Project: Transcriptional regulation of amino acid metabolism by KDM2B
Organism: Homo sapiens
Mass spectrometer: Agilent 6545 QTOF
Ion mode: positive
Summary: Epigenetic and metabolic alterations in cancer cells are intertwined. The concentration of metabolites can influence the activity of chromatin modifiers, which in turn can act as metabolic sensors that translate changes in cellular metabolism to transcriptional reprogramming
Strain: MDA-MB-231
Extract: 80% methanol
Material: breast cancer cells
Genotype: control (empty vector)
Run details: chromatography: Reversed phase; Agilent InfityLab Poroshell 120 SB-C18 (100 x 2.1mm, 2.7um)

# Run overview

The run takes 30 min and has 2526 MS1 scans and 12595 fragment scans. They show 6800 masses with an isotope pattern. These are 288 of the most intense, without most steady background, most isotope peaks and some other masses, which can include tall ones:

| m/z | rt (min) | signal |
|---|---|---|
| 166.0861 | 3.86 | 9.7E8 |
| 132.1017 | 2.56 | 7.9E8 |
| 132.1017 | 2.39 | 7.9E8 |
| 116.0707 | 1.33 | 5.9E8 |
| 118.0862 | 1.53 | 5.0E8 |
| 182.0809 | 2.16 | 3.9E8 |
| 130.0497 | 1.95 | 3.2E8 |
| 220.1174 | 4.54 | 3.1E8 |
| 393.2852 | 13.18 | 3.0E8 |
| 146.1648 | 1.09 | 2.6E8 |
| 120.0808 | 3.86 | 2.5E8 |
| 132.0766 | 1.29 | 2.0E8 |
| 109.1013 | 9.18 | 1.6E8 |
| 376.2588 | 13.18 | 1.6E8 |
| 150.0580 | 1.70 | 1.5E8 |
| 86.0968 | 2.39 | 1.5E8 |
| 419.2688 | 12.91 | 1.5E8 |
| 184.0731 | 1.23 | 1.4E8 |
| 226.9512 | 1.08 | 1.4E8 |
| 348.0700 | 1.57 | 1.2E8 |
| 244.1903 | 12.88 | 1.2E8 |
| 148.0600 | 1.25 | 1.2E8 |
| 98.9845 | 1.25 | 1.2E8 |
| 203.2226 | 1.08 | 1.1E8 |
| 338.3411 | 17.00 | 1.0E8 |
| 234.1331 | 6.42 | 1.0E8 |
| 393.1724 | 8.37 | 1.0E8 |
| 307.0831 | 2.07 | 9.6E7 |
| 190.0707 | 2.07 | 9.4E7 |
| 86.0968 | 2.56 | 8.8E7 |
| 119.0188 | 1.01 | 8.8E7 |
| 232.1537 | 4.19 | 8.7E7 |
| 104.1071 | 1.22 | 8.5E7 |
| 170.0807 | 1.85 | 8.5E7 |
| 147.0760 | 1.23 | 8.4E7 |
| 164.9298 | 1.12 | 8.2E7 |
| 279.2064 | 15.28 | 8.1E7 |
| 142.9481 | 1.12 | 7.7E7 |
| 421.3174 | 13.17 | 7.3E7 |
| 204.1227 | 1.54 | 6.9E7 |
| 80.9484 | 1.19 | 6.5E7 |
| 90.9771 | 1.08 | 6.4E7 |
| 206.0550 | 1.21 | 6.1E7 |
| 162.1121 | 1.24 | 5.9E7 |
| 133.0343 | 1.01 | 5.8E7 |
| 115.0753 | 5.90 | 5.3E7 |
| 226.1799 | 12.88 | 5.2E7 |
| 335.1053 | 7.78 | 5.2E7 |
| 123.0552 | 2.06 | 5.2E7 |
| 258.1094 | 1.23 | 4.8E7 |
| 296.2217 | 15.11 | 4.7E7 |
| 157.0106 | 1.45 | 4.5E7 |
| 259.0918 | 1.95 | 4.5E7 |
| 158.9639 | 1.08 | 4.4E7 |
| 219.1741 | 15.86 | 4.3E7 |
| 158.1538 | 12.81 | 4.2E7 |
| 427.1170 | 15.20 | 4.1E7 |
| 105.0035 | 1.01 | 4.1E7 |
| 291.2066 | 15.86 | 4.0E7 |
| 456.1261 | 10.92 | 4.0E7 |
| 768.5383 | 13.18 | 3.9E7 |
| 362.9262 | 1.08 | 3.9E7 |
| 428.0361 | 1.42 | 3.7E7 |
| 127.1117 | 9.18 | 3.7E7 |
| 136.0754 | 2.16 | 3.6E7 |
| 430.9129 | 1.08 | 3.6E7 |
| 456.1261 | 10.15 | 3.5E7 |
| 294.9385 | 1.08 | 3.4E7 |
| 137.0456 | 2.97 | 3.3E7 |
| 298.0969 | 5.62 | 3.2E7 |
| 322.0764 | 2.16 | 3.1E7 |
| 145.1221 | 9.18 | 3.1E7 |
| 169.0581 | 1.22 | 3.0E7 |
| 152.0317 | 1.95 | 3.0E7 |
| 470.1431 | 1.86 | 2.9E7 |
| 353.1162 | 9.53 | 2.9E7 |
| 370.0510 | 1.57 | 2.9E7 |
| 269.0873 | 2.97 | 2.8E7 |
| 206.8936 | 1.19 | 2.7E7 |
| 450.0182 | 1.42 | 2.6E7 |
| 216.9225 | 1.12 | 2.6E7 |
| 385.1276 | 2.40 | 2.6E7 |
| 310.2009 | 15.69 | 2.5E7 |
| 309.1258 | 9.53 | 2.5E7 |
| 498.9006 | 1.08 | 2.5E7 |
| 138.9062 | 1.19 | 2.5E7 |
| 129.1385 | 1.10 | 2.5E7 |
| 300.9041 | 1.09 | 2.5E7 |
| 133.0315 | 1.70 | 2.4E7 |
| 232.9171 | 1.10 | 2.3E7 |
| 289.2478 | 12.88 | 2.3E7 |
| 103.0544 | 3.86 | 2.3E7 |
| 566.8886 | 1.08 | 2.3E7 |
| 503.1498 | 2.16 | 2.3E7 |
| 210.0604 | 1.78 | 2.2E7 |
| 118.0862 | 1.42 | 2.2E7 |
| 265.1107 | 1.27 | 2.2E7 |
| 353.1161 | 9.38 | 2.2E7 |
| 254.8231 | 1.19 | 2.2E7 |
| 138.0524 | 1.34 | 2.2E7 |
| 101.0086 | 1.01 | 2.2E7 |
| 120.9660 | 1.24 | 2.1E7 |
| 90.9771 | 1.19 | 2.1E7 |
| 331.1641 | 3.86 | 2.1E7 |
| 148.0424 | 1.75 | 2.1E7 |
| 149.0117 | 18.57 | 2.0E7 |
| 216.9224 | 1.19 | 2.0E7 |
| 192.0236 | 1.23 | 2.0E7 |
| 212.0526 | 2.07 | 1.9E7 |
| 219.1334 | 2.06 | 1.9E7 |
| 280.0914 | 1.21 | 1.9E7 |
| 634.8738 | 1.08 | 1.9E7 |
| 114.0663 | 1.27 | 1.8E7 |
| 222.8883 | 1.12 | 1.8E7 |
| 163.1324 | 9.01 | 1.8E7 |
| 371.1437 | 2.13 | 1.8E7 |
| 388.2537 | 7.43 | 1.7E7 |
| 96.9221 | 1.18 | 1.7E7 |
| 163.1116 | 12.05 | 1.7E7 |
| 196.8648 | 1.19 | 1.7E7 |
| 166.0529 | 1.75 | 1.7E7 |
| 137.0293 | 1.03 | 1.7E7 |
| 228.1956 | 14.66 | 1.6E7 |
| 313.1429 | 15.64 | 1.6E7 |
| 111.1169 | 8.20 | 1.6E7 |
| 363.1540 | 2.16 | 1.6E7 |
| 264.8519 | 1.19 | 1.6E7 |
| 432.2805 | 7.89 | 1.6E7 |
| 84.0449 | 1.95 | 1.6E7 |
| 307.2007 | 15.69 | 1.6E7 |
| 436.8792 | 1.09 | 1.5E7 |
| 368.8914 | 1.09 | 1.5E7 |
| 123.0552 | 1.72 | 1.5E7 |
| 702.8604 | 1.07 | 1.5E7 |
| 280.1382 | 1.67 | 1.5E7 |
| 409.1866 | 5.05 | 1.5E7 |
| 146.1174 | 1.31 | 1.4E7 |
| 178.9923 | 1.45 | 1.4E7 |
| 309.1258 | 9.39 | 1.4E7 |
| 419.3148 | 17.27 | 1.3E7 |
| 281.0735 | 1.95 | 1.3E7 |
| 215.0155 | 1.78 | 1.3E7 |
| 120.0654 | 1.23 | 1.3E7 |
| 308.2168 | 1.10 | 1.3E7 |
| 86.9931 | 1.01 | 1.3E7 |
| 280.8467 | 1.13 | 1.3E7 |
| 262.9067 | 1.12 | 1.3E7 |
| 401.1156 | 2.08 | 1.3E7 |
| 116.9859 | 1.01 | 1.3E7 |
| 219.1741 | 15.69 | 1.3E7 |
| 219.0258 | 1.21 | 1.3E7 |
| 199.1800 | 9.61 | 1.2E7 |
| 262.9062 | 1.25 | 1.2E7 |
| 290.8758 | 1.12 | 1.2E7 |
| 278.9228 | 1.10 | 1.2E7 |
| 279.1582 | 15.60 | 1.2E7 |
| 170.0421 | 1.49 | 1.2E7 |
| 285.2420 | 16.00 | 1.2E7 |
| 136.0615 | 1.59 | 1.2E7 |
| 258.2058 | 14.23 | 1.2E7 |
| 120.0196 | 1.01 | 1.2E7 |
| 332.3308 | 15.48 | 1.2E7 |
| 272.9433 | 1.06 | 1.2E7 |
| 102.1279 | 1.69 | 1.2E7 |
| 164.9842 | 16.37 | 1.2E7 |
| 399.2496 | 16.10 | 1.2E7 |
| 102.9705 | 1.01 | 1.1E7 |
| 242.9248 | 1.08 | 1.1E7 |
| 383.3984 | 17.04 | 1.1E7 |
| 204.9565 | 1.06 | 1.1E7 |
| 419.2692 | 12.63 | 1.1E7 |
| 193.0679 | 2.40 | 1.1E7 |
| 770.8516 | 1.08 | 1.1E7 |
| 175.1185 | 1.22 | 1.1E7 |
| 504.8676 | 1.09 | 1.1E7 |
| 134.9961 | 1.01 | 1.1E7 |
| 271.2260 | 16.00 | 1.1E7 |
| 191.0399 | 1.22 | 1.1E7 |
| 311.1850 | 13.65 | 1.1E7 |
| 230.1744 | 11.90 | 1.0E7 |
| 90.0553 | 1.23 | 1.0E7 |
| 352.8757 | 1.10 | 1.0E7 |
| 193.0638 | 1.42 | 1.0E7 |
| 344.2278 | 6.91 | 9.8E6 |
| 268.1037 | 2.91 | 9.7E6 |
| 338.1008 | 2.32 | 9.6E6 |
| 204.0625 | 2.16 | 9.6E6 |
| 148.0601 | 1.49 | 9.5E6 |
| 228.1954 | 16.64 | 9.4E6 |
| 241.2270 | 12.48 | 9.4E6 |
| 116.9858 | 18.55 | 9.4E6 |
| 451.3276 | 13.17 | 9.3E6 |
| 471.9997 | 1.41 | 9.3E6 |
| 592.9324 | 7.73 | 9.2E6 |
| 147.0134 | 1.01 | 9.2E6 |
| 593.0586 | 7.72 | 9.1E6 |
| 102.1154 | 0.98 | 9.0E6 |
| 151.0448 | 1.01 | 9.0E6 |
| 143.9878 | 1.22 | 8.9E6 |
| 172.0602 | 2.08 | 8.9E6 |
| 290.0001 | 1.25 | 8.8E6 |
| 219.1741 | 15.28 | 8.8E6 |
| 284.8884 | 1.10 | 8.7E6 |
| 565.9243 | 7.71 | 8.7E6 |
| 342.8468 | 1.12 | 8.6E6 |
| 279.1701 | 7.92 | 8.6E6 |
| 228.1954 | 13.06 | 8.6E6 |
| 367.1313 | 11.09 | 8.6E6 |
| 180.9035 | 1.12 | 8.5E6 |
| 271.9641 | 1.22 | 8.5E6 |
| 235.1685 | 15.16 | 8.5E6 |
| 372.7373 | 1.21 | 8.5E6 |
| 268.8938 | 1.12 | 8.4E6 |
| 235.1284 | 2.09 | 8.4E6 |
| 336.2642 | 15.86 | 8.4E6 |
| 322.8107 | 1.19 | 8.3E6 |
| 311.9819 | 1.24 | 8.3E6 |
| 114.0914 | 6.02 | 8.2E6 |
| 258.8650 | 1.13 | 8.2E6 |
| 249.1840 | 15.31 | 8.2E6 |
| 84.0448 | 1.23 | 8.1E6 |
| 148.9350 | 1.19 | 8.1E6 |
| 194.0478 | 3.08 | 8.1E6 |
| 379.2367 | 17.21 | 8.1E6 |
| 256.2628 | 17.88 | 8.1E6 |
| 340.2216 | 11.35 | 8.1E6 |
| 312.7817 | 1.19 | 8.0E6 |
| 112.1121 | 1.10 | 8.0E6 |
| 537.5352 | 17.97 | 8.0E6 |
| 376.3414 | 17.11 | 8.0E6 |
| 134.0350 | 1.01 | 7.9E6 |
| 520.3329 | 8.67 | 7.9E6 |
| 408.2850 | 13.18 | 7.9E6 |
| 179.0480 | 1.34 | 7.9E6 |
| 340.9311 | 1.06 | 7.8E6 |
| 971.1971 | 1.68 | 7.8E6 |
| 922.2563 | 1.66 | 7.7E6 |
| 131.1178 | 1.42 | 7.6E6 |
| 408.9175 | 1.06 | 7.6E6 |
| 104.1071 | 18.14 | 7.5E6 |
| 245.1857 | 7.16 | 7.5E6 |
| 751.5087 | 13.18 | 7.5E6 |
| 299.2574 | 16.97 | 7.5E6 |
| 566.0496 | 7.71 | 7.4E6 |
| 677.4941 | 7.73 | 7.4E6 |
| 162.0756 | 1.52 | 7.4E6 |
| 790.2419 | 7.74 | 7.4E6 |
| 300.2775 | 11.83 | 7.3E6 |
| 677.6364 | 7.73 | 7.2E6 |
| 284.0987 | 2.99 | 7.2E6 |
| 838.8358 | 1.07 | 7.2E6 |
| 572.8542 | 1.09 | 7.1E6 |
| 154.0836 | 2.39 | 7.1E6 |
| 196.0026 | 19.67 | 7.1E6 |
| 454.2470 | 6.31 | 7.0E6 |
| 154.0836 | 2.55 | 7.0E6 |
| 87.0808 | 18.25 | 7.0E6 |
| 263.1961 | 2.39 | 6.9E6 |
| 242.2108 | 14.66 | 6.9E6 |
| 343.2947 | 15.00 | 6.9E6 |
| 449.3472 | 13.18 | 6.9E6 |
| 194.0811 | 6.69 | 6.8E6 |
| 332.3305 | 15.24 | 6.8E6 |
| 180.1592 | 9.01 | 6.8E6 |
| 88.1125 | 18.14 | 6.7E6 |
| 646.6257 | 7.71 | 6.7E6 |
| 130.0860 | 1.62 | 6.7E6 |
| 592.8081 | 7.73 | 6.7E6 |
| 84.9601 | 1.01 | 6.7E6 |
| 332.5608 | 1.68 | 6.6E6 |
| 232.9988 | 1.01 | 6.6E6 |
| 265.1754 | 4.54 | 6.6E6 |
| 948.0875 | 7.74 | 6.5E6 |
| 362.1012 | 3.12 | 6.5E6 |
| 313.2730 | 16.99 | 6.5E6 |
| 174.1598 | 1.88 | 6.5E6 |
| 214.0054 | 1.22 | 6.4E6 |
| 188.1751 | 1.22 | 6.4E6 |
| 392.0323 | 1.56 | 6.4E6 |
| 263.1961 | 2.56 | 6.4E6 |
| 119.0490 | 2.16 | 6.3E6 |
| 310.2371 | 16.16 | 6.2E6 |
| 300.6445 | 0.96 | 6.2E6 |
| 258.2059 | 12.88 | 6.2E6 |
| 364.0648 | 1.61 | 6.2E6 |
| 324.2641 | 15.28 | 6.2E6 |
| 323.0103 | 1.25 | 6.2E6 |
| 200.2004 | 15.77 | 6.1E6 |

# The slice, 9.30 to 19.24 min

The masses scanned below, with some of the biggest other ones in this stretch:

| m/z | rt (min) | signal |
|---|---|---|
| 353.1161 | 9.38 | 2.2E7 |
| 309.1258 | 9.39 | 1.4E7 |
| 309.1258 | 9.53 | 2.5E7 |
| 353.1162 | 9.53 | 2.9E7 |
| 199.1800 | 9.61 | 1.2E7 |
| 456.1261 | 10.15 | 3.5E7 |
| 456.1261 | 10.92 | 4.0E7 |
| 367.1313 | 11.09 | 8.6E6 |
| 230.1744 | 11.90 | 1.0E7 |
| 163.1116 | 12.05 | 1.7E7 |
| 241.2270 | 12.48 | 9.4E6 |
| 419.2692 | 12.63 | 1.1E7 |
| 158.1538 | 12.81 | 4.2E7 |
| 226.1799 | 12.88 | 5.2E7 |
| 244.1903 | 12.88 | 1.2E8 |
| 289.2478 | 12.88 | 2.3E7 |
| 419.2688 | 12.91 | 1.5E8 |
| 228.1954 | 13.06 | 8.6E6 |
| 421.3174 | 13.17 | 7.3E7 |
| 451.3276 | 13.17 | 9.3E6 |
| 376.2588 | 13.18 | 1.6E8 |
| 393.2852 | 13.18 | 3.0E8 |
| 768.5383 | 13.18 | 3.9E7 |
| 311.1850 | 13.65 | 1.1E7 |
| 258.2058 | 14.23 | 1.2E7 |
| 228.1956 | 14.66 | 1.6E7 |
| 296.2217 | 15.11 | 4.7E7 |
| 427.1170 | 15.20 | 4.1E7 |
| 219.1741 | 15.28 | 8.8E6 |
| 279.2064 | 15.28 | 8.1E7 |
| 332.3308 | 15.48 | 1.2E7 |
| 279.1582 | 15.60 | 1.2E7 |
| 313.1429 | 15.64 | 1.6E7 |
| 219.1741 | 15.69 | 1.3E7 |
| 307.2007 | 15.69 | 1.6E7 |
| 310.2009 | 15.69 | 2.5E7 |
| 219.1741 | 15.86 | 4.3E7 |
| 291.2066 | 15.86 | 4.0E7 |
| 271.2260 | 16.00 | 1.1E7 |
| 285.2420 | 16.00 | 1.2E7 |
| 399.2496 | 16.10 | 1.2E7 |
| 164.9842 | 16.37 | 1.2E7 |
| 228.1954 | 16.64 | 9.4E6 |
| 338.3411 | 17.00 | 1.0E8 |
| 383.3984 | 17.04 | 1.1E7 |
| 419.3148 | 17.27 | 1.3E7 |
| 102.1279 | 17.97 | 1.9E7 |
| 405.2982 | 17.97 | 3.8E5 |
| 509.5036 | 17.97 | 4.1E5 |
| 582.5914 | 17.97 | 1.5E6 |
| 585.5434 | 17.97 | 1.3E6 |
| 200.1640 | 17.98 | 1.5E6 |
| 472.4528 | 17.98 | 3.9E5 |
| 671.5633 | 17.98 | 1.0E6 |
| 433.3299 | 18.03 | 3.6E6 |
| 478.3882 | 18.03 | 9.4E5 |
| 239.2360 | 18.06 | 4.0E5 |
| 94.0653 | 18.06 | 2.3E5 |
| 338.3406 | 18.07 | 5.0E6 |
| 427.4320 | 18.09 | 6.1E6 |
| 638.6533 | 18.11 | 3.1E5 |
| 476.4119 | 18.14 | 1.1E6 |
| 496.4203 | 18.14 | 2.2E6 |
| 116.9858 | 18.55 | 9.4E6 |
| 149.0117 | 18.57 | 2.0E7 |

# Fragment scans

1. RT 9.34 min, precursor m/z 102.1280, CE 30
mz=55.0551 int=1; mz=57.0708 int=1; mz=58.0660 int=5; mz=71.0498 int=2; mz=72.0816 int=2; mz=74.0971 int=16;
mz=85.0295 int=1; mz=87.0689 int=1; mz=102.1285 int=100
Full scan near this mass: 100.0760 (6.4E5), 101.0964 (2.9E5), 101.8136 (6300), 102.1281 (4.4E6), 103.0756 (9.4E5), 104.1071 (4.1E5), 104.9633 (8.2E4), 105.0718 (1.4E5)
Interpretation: [M+H]+ of C6H15N, probably Triethylamine, CCN(CC)CC. Class: Organonitrogen compounds.
Possible structures for C6H15N [M+H]+ (probability):
  Triethylamine, CCN(CC)CC (0.76)
  none of these (0.24)
Peak formulas, by exact mass:
  m/z 102.1285 C6H16N+ precursor
  m/z 74.0971 C4H12N+ (C2H4 lost)
  m/z 72.0816 C4H10N+ (C2H6 lost)
  m/z 58.0660 C3H8N+ (C3H8 lost)
  m/z 57.0708 C4H9+ (C2H7N lost)

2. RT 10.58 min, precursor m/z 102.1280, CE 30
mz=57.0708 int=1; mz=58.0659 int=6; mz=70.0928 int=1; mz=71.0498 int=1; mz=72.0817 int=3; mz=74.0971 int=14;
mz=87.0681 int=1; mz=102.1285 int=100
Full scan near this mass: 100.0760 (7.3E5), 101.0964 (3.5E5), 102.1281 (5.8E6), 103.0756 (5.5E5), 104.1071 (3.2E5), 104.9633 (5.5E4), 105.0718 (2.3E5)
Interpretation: [M+H]+ of C6H15N, probably Triethylamine, CCN(CC)CC. Class: Organonitrogen compounds.
Possible structures for C6H15N [M+H]+ (probability):
  Triethylamine, CCN(CC)CC (0.77)
  none of these (0.23)
Peak formulas, by exact mass:
  m/z 102.1285 C6H16N+ precursor
  m/z 74.0971 C4H12N+ (C2H4 lost)
  m/z 72.0817 C4H10N+ (C2H6 lost)
  m/z 58.0659 C3H8N+ (C3H8 lost)
  m/z 57.0708 C4H9+ (C2H7N lost)

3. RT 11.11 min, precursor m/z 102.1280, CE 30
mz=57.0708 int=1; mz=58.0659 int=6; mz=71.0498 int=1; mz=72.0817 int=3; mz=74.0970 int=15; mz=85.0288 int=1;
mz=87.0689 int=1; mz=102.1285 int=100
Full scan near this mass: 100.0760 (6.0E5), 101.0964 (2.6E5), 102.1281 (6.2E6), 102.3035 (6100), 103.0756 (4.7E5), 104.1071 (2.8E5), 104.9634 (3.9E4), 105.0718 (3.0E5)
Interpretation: [M+H]+ of C6H15N, probably Triethylamine, CCN(CC)CC. Class: Organonitrogen compounds.
Possible structures for C6H15N [M+H]+ (probability):
  Triethylamine, CCN(CC)CC (0.77)
  none of these (0.23)
Peak formulas, by exact mass:
  m/z 102.1285 C6H16N+ precursor
  m/z 74.0970 C4H12N+ (C2H4 lost)
  m/z 72.0817 C4H10N+ (C2H6 lost)
  m/z 58.0659 C3H8N+ (C3H8 lost)
  m/z 57.0708 C4H9+ (C2H7N lost)

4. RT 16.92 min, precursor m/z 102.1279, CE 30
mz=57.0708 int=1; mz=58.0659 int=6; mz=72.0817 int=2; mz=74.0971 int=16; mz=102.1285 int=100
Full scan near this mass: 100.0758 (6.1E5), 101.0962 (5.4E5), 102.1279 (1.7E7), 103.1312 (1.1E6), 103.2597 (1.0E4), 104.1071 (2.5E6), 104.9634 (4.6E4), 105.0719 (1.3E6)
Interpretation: [M+H]+ of C6H15N, probably Triethylamine, CCN(CC)CC. Class: Organonitrogen compounds.
Possible structures for C6H15N [M+H]+ (probability):
  Triethylamine, CCN(CC)CC (0.78)
  none of these (0.22)
Peak formulas, by exact mass:
  m/z 102.1285 C6H16N+ precursor
  m/z 74.0971 C4H12N+ (C2H4 lost)
  m/z 72.0817 C4H10N+ (C2H6 lost)
  m/z 58.0659 C3H8N+ (C3H8 lost)

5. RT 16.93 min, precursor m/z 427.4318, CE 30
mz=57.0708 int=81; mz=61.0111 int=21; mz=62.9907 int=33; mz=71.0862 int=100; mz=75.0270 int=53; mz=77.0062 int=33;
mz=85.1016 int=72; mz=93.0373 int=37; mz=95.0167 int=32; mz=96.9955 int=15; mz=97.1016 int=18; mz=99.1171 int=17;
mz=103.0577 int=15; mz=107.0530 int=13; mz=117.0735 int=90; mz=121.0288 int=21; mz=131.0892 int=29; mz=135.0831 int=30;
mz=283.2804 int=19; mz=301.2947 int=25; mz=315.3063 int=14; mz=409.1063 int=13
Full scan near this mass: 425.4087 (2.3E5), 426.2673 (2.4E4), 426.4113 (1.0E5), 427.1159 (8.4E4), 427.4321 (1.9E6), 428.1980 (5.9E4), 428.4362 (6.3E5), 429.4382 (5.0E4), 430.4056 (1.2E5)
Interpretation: By mass alone: 99.1171 C7H15+, 97.1016 C7H13+, 85.1016 C6H13+, 71.0862 C5H11+. No formula scored well. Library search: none.

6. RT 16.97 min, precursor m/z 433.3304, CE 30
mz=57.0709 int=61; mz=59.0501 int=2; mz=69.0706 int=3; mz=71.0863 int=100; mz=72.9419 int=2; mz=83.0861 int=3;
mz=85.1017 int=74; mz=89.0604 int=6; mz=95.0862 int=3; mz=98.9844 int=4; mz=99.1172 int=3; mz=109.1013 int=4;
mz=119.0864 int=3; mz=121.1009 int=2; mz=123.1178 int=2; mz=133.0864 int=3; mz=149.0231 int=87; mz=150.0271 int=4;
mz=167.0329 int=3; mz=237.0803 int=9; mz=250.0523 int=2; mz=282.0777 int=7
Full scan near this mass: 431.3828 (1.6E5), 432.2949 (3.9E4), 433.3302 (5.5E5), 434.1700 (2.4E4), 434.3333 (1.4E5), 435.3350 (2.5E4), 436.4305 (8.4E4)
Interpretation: Ion C27H45O4+, likely [M+H]+ of C27H44O4; structure open. Class: Benzene and substituted derivatives.
Possible structures for C27H44O4 [M+H]+ (probability):
  CC(C)CCCCCCCOC(=O)c1ccccc1C(=O)OCCCCCCC(C)C (0.14)
  2-O-decyl 1-O-nonyl benzene-1,2-dicarboxylate, CCCCCCCCCCOC(=O)c1ccccc1C(=O)OCCCCCCCCC (0.09)
  none of these (0.77)
Peak formulas, by exact mass:
  m/z 149.0231 C8H5O3+
  m/z 109.1013 C8H13+
  m/z 85.1017 C6H13+
  m/z 71.0863 C5H11+
  m/z 57.0709 C4H9+

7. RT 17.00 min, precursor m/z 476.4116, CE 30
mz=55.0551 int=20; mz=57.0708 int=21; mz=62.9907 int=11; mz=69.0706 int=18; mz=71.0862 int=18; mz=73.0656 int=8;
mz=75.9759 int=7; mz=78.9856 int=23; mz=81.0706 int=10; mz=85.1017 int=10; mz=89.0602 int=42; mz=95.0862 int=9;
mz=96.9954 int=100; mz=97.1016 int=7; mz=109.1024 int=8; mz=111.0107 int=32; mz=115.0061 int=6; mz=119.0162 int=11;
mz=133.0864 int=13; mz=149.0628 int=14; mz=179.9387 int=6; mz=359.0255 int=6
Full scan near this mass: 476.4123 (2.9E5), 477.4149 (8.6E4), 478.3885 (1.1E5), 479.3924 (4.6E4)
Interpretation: By mass alone: 133.0864 C6H13O3+, 97.1016 C7H13+, 95.0862 C7H11+, 89.0602 C4H9O2+, 85.1017 C6H13+, 81.0706 C6H9+, 73.0656 C4H9O+, 71.0862 C5H11+, 69.0706 C5H9+. No formula scored well. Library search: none.

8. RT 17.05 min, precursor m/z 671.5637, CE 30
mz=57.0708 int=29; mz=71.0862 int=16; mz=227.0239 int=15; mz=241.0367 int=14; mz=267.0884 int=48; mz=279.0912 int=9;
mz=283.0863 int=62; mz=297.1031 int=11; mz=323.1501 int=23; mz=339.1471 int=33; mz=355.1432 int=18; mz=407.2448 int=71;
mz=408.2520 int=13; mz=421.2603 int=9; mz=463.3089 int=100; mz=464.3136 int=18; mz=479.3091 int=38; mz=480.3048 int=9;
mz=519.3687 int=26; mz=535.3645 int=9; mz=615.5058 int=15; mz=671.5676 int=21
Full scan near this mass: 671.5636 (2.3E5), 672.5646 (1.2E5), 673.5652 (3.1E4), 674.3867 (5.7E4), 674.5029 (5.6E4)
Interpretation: Mass differences fit C4H8 to 615.5058. By mass alone: 71.0862 C5H11+. No formula scored well. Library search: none.

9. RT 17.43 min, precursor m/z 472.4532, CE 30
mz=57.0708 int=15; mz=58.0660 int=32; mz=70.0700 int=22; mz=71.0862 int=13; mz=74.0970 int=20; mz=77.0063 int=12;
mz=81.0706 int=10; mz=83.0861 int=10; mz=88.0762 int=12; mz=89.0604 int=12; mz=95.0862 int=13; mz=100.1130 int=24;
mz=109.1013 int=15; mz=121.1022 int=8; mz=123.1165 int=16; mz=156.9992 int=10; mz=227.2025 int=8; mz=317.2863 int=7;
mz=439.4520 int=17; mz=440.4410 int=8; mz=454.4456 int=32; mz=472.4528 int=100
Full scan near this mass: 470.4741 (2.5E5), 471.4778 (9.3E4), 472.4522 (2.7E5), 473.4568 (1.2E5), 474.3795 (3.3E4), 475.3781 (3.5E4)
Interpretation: Mass differences fit H2O to 454.4456. By mass alone: 109.1013 C8H13+, 95.0862 C7H11+, 89.0604 C4H9O2+, 88.0762 C4H10NO+, 83.0861 C6H11+, 81.0706 C6H9+, 74.0970 C4H12N+, 71.0862 C5H11+. No formula scored well. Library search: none.

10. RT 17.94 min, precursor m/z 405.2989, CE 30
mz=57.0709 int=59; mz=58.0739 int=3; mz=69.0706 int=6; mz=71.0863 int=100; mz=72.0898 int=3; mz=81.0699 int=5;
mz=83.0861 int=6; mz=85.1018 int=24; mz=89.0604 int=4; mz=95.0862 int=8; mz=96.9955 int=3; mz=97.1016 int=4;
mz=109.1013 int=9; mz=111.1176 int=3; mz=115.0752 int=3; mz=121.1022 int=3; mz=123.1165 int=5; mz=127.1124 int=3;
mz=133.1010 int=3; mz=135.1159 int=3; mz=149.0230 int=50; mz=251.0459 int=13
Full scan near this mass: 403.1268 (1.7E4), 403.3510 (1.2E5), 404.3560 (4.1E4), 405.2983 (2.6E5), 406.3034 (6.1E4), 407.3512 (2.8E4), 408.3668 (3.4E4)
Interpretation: Tentatively 2-O-(6-methylheptyl) 1-O-nonyl benzene-1,2-dicarboxylate, CCCCCCCCCOC(=O)c1ccccc1C(=O)OCCCCCC(C)C or a related isomer (C25H40O4, [M+H]+). Class: Benzene and substituted derivatives.
Peak formulas, by exact mass:
  m/z 149.0230 C8H5O3+
  m/z 123.1165 C9H15+
  m/z 109.1013 C8H13+
  m/z 95.0862 C7H11+
  m/z 85.1018 C6H13+
  m/z 83.0861 C6H11+
  m/z 81.0699 C6H9+
  m/z 71.0863 C5H11+
  m/z 69.0706 C5H9+
  m/z 57.0709 C4H9+

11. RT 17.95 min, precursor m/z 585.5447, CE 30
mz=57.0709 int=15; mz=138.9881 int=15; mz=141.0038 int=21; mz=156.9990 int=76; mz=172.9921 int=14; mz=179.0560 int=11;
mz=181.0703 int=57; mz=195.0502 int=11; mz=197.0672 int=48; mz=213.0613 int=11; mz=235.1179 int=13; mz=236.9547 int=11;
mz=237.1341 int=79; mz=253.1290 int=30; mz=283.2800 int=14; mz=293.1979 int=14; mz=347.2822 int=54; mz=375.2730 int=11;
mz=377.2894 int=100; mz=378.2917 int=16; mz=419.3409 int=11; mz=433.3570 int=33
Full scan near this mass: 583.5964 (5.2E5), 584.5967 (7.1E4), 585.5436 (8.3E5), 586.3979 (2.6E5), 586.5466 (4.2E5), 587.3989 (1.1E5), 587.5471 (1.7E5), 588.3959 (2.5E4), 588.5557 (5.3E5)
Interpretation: No formula scored well. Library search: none.

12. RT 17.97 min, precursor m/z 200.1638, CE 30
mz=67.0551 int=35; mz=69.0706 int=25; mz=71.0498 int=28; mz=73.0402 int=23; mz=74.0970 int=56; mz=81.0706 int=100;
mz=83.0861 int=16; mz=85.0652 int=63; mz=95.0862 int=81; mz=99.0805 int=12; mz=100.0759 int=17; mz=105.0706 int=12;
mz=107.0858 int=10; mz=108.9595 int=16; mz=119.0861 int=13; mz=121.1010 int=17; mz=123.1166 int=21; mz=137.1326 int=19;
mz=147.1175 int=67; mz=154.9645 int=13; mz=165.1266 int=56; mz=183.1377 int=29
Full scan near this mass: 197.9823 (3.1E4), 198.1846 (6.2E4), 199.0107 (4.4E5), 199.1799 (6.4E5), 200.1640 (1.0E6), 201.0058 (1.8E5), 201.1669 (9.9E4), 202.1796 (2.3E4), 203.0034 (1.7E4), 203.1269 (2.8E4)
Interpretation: Ion formula C11H22NO2+; adduct and structure open.
Peak formulas, by exact mass:
  m/z 183.1377 C11H19O2+ (NH3 lost)
  m/z 147.1175 C11H15+ (2 H2O + NH3 lost)
  m/z 137.1326 C10H17+ (CH5NO2 lost)
  m/z 123.1166 C9H15+ (C2H7NO2 lost)
  m/z 121.1010 C9H13+
  m/z 119.0861 C9H11+
  m/z 107.0858 C8H11+
  m/z 105.0706 C8H9+
  m/z 100.0759 C5H10NO+
  m/z 99.0805 C6H11O+
  m/z 95.0862 C7H11+
  m/z 85.0652 C5H9O+
  m/z 83.0861 C6H11+
  m/z 81.0706 C6H9+
  m/z 74.0970 C4H12N+
  m/z 71.0498 C4H7O+
  m/z 69.0706 C5H9+
  m/z 67.0551 C5H7+

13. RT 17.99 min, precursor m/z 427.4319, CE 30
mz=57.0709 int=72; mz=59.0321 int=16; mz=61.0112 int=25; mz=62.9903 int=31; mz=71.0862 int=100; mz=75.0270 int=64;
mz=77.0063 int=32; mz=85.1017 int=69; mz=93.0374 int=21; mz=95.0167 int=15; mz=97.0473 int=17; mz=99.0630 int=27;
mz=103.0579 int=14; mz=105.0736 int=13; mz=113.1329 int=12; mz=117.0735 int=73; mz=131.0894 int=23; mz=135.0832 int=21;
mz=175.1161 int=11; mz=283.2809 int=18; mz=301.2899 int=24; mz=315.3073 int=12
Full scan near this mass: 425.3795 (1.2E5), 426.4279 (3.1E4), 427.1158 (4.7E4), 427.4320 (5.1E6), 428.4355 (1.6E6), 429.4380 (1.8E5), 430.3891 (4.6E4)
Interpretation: By mass alone: 113.1329 C8H17+, 85.1017 C6H13+, 71.0862 C5H11+. No formula scored well. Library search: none.

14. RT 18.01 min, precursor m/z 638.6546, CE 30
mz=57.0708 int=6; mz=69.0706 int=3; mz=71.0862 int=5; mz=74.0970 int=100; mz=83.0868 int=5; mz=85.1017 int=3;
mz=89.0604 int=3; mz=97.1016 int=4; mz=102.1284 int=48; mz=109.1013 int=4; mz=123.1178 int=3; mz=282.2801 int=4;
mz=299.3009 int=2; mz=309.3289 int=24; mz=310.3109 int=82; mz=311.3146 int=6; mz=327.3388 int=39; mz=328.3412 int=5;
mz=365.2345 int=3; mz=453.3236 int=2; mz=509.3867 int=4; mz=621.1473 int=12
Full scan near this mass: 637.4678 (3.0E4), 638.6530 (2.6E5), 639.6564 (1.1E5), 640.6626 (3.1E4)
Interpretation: By mass alone: 102.1284 C6H16N+, 74.0970 C4H12N+. Candidate ion formulas, none certain: C40H84N3O2+ 0.37. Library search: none.

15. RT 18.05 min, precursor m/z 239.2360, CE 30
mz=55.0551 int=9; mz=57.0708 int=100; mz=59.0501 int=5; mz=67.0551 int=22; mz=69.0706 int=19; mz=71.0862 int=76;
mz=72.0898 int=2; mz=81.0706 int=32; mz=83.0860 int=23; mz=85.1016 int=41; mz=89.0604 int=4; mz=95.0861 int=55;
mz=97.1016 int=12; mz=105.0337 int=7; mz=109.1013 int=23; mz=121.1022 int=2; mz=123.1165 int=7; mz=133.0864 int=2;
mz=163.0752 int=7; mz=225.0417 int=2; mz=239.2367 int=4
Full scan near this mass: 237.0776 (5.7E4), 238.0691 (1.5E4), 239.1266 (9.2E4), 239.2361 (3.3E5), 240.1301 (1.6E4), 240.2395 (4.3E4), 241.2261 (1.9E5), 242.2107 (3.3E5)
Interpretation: Ion formula C16H31O+; adduct and structure open. Class: Fatty Acyls.
Peak formulas, by exact mass:
  m/z 239.2367 C16H31O+ precursor
  m/z 123.1165 C9H15+
  m/z 109.1013 C8H13+
  m/z 97.1016 C7H13+
  m/z 95.0861 C7H11+
  m/z 85.1016 C6H13+
  m/z 83.0860 C6H11+
  m/z 81.0706 C6H9+
  m/z 71.0862 C5H11+
  m/z 69.0706 C5H9+
  m/z 67.0551 C5H7+
  m/z 59.0501 C3H7O+
  m/z 57.0708 C4H9+
  m/z 55.0551 C4H7+

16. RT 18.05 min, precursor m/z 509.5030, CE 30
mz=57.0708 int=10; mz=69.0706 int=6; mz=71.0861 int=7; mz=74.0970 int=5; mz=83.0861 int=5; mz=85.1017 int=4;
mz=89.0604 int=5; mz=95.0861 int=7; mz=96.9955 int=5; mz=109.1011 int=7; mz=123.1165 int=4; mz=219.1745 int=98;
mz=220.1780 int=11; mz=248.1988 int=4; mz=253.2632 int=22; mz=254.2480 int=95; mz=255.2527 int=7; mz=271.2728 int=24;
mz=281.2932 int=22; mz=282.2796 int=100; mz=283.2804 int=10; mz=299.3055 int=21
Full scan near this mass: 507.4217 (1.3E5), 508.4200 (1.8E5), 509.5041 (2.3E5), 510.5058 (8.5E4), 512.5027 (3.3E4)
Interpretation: [M+H]+ of C32H64N2O2; probably N-[2-(tetradecanoylamino)ethyl]hexadecanamide, CCCCCCCCCCCCCCCC(=O)NCCNC(=O)CCCCCCCCCCCCC or a near isomer. A better scan would help confirm this.
Peak formulas, by exact mass:
  m/z 282.2796 C18H36NO+
  m/z 254.2480 C16H32NO+
  m/z 219.1745 C15H23O+
  m/z 123.1165 C9H15+
  m/z 109.1011 C8H13+
  m/z 95.0861 C7H11+
  m/z 85.1017 C6H13+
  m/z 83.0861 C6H11+
  m/z 74.0970 C4H12N+
  m/z 71.0861 C5H11+
  m/z 69.0706 C5H9+
  m/z 57.0708 C4H9+

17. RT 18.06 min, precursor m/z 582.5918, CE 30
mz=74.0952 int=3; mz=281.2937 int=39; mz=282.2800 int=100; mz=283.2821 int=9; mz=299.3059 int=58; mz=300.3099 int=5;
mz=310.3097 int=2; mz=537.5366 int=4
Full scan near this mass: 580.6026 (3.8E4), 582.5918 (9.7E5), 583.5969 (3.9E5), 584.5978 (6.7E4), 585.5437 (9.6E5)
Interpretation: Tentatively N-[2-(hexadecanoylamino)ethyl]octadecanamide, CCCCCCCCCCCCCCCCCC(=O)NCCNC(=O)CCCCCCCCCCCCCCC or a related isomer (C36H72N2O2, [M+NH4]+).
Peak formulas, by exact mass:
  m/z 537.5366 C34H69N2O2+ (C2H7N lost)
  m/z 299.3059 C18H39N2O+
  m/z 282.2800 C18H36NO+

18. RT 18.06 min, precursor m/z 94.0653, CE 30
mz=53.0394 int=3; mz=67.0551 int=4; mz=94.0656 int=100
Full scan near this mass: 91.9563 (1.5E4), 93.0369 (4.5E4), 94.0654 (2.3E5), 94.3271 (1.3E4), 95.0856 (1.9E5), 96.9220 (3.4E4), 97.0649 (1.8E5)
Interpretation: Ion formula C6H8N+; adduct and structure open.
Peak formulas, by exact mass:
  m/z 94.0656 C6H8N+ precursor
  m/z 67.0551 C5H7+ (HCN lost)
  m/z 53.0394 C4H5+ (C2H3N lost)

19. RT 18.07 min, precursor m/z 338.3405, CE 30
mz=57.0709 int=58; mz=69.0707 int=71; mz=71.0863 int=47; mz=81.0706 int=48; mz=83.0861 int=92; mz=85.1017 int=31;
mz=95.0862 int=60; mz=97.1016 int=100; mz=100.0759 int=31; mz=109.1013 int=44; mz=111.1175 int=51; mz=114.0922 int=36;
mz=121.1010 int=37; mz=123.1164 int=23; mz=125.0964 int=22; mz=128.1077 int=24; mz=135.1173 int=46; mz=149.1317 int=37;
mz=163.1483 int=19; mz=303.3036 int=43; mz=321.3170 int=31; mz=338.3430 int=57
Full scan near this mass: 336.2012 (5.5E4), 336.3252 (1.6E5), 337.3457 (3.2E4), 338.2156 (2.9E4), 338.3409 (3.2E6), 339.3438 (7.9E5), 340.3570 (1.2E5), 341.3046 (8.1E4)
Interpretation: Ion C22H44NO+, likely [M+H]+ of C22H43NO; structure open. Class: Fatty Acyls.
Peak formulas, by exact mass:
  m/z 338.3430 C22H44NO+ precursor
  m/z 321.3170 C22H41O+ (NH3 lost)
  m/z 163.1483 C12H19+
  m/z 135.1173 C10H15+
  m/z 128.1077 C7H14NO+
  m/z 125.0964 C8H13O+
  m/z 123.1164 C9H15+
  m/z 121.1010 C9H13+
  m/z 114.0922 C6H12NO+
  m/z 111.1175 C8H15+
  m/z 109.1013 C8H13+
  m/z 100.0759 C5H10NO+
  m/z 97.1016 C7H13+
  m/z 95.0862 C7H11+
  m/z 85.1017 C6H13+
  m/z 83.0861 C6H11+
  m/z 81.0706 C6H9+
  m/z 71.0863 C5H11+
  m/z 69.0707 C5H9+
  m/z 57.0709 C4H9+

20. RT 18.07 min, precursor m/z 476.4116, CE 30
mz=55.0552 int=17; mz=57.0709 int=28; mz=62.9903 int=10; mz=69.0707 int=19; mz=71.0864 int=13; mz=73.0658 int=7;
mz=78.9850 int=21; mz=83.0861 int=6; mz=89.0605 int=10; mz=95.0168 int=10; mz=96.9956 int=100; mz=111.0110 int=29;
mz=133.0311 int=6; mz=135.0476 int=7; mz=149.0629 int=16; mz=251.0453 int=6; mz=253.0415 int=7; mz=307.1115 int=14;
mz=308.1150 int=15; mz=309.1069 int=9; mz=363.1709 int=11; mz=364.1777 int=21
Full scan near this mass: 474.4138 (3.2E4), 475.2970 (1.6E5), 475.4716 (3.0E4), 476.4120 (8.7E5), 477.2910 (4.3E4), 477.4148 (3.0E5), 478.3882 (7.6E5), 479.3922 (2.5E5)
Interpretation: By mass alone: 89.0605 C4H9O2+, 83.0861 C6H11+. Candidate ion formulas, none certain: C27H58NO3S+ 0.11. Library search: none.

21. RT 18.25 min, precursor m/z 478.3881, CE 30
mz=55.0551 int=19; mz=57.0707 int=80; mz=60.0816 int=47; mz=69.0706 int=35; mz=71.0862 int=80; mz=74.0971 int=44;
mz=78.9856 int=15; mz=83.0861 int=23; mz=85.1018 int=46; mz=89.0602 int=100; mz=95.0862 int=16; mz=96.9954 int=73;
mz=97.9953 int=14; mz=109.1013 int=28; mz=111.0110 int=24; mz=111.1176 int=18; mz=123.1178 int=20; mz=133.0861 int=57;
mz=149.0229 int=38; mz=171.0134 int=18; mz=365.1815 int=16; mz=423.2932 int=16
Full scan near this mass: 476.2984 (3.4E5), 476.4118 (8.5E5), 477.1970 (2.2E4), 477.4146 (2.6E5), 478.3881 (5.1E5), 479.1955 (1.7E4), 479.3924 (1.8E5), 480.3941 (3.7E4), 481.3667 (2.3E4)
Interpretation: By mass alone: 133.0861 C6H13O3+, 111.1176 C8H15+, 109.1013 C8H13+, 95.0862 C7H11+, 89.0602 C4H9O2+, 85.1018 C6H13+, 83.0861 C6H11+, 74.0971 C4H12N+, 71.0862 C5H11+, 69.0706 C5H9+. No formula scored well. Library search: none.

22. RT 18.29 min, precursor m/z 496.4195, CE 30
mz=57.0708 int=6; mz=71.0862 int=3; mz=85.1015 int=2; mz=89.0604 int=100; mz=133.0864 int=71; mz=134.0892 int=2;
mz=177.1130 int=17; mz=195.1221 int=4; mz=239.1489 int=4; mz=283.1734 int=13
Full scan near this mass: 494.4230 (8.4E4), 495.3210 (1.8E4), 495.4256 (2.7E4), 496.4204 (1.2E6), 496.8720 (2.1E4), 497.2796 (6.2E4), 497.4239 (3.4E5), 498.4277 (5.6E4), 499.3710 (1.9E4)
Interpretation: Ion C26H58NO7+, likely [M+NH4]+ of C26H54O7; structure open. Class: Organooxygen compounds.
Peak formulas, by exact mass:
  m/z 239.1489 C10H23O6+
  m/z 57.0708 C4H9+

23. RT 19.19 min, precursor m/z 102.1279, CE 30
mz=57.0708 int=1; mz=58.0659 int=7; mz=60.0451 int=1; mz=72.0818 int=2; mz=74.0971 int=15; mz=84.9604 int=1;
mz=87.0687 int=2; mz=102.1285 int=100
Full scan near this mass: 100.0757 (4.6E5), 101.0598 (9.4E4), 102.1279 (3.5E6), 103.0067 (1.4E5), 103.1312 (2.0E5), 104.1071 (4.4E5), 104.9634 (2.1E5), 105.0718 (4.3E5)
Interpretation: [M+H]+ of C6H15N, probably Triethylamine, CCN(CC)CC. Class: Organonitrogen compounds.
Possible structures for C6H15N [M+H]+ (probability):
  Triethylamine, CCN(CC)CC (0.76)
  none of these (0.24)
Peak formulas, by exact mass:
  m/z 102.1285 C6H16N+ precursor
  m/z 74.0971 C4H12N+ (C2H4 lost)
  m/z 72.0818 C4H10N+ (C2H6 lost)
  m/z 58.0659 C3H8N+ (C3H8 lost)
  m/z 57.0708 C4H9+ (C2H7N lost)

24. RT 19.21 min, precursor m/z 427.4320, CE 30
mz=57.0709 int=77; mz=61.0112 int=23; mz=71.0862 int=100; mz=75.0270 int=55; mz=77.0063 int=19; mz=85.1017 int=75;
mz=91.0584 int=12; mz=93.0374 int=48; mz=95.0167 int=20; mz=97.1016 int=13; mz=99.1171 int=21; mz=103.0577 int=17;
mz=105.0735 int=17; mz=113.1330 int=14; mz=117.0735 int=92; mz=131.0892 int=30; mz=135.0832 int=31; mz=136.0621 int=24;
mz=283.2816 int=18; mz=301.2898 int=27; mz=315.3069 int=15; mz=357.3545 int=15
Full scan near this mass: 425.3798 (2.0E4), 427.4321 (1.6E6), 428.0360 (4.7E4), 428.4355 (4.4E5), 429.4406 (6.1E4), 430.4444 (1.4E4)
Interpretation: By mass alone: 136.0621 C5H6N5+, 113.1330 C8H17+, 99.1171 C7H15+, 97.1016 C7H13+, 85.1017 C6H13+, 71.0862 C5H11+. No formula scored well. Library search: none.

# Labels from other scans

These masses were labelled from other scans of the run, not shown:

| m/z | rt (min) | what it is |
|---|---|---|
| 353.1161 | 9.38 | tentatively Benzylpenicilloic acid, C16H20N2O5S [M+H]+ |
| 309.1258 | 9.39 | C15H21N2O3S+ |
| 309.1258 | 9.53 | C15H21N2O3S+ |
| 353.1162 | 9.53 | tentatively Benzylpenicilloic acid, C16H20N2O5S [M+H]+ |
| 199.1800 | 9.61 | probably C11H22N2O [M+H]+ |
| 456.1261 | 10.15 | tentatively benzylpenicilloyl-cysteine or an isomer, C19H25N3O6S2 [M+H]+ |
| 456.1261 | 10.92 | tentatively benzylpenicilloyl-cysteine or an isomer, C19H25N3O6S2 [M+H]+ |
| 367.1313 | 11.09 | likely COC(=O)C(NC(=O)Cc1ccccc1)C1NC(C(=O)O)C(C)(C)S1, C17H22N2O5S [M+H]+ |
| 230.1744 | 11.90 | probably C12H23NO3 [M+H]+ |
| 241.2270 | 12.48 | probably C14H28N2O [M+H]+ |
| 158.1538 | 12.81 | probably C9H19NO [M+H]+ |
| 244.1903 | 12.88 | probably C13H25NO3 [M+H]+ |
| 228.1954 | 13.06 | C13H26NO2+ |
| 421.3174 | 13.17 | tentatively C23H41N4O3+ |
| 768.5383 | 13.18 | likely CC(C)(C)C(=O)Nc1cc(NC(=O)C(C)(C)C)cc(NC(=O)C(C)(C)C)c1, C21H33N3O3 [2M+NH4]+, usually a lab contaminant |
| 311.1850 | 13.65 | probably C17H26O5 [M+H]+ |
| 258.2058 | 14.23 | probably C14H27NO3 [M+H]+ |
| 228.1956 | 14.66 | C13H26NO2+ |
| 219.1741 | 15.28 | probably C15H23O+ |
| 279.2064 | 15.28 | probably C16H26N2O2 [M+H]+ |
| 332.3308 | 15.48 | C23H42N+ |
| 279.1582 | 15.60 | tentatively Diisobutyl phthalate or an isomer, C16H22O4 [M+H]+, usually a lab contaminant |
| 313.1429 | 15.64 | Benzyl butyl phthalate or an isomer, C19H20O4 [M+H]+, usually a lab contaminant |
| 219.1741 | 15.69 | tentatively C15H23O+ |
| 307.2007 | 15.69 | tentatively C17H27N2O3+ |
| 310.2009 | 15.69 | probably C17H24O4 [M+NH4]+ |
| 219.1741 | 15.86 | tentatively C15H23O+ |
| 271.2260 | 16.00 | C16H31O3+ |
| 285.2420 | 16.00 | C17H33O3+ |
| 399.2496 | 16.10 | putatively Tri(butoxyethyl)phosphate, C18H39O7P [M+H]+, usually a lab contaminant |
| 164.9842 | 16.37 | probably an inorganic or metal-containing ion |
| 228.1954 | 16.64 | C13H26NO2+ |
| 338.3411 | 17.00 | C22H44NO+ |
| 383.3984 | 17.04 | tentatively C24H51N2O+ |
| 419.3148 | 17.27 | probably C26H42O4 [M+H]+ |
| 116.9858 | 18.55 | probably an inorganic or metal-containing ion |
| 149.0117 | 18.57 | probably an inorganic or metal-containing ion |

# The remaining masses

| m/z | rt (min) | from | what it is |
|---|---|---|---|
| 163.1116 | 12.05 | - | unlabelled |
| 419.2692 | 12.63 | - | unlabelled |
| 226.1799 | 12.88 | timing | probably [M+H-H2O]+ of the molecule that gives 244.1903 (C13H25NO3) |
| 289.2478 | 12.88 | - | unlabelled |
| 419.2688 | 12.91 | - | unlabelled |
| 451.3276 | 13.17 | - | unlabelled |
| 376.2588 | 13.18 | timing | probably [M+H]+ of the molecule that gives 768.5383 (C21H33N3O3), usually a lab contaminant |
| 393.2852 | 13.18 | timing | probably [M+NH4]+ of the molecule that gives 768.5383 (C21H33N3O3), usually a lab contaminant |
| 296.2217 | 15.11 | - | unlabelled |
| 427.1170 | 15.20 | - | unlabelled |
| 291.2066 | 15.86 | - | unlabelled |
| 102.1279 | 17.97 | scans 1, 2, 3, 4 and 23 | likely Triethylamine, C6H15N [M+H]+, usually a lab contaminant |
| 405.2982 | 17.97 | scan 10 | tentatively 2-O-(6-methylheptyl) 1-O-nonyl benzene-1,2-dicarboxylate or an isomer, C25H40O4 [M+H]+, usually a lab contaminant |
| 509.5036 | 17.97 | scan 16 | likely N-[2-(tetradecanoylamino)ethyl]hexadecanamide or an isomer, C32H64N2O2 [M+H]+, usually a lab contaminant |
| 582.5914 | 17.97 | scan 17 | tentatively N-[2-(hexadecanoylamino)ethyl]octadecanamide or an isomer, C36H72N2O2 [M+NH4]+, usually a lab contaminant |
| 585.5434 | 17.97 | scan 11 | unlabelled |
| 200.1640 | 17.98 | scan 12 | C11H22NO2+ |
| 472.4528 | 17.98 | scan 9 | unlabelled |
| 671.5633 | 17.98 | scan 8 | unlabelled |
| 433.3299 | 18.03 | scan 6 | probably C27H44O4 [M+H]+ |
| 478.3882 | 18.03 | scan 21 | unlabelled |
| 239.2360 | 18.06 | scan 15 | C16H31O+ |
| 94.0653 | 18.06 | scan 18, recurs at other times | C6H8N+ (perhaps background, or a peak's tail) |
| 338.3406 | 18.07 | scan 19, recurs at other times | probably C22H43NO [M+H]+ (perhaps background, or a peak's tail) |
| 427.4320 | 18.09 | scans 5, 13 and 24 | unlabelled |
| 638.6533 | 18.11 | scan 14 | unlabelled |
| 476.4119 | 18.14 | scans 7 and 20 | unlabelled |
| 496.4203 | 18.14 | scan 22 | probably C26H54O7 [M+NH4]+ |

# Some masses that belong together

- At 12.88 min, 2 masses probably come from one molecule, C13H25NO3: 244.1903 [M+H]+ and 226.1799 [M+H-H2O]+.
- At 13.18 min, 3 masses probably come from one molecule, likely CC(C)(C)C(=O)Nc1cc(NC(=O)C(C)(C)C)cc(NC(=O)C(C)(C)C)c1 (C21H33N3O3), usually a lab contaminant: 768.5383 [2M+NH4]+, 376.2588 [M+H]+ and 393.2852 [M+NH4]+.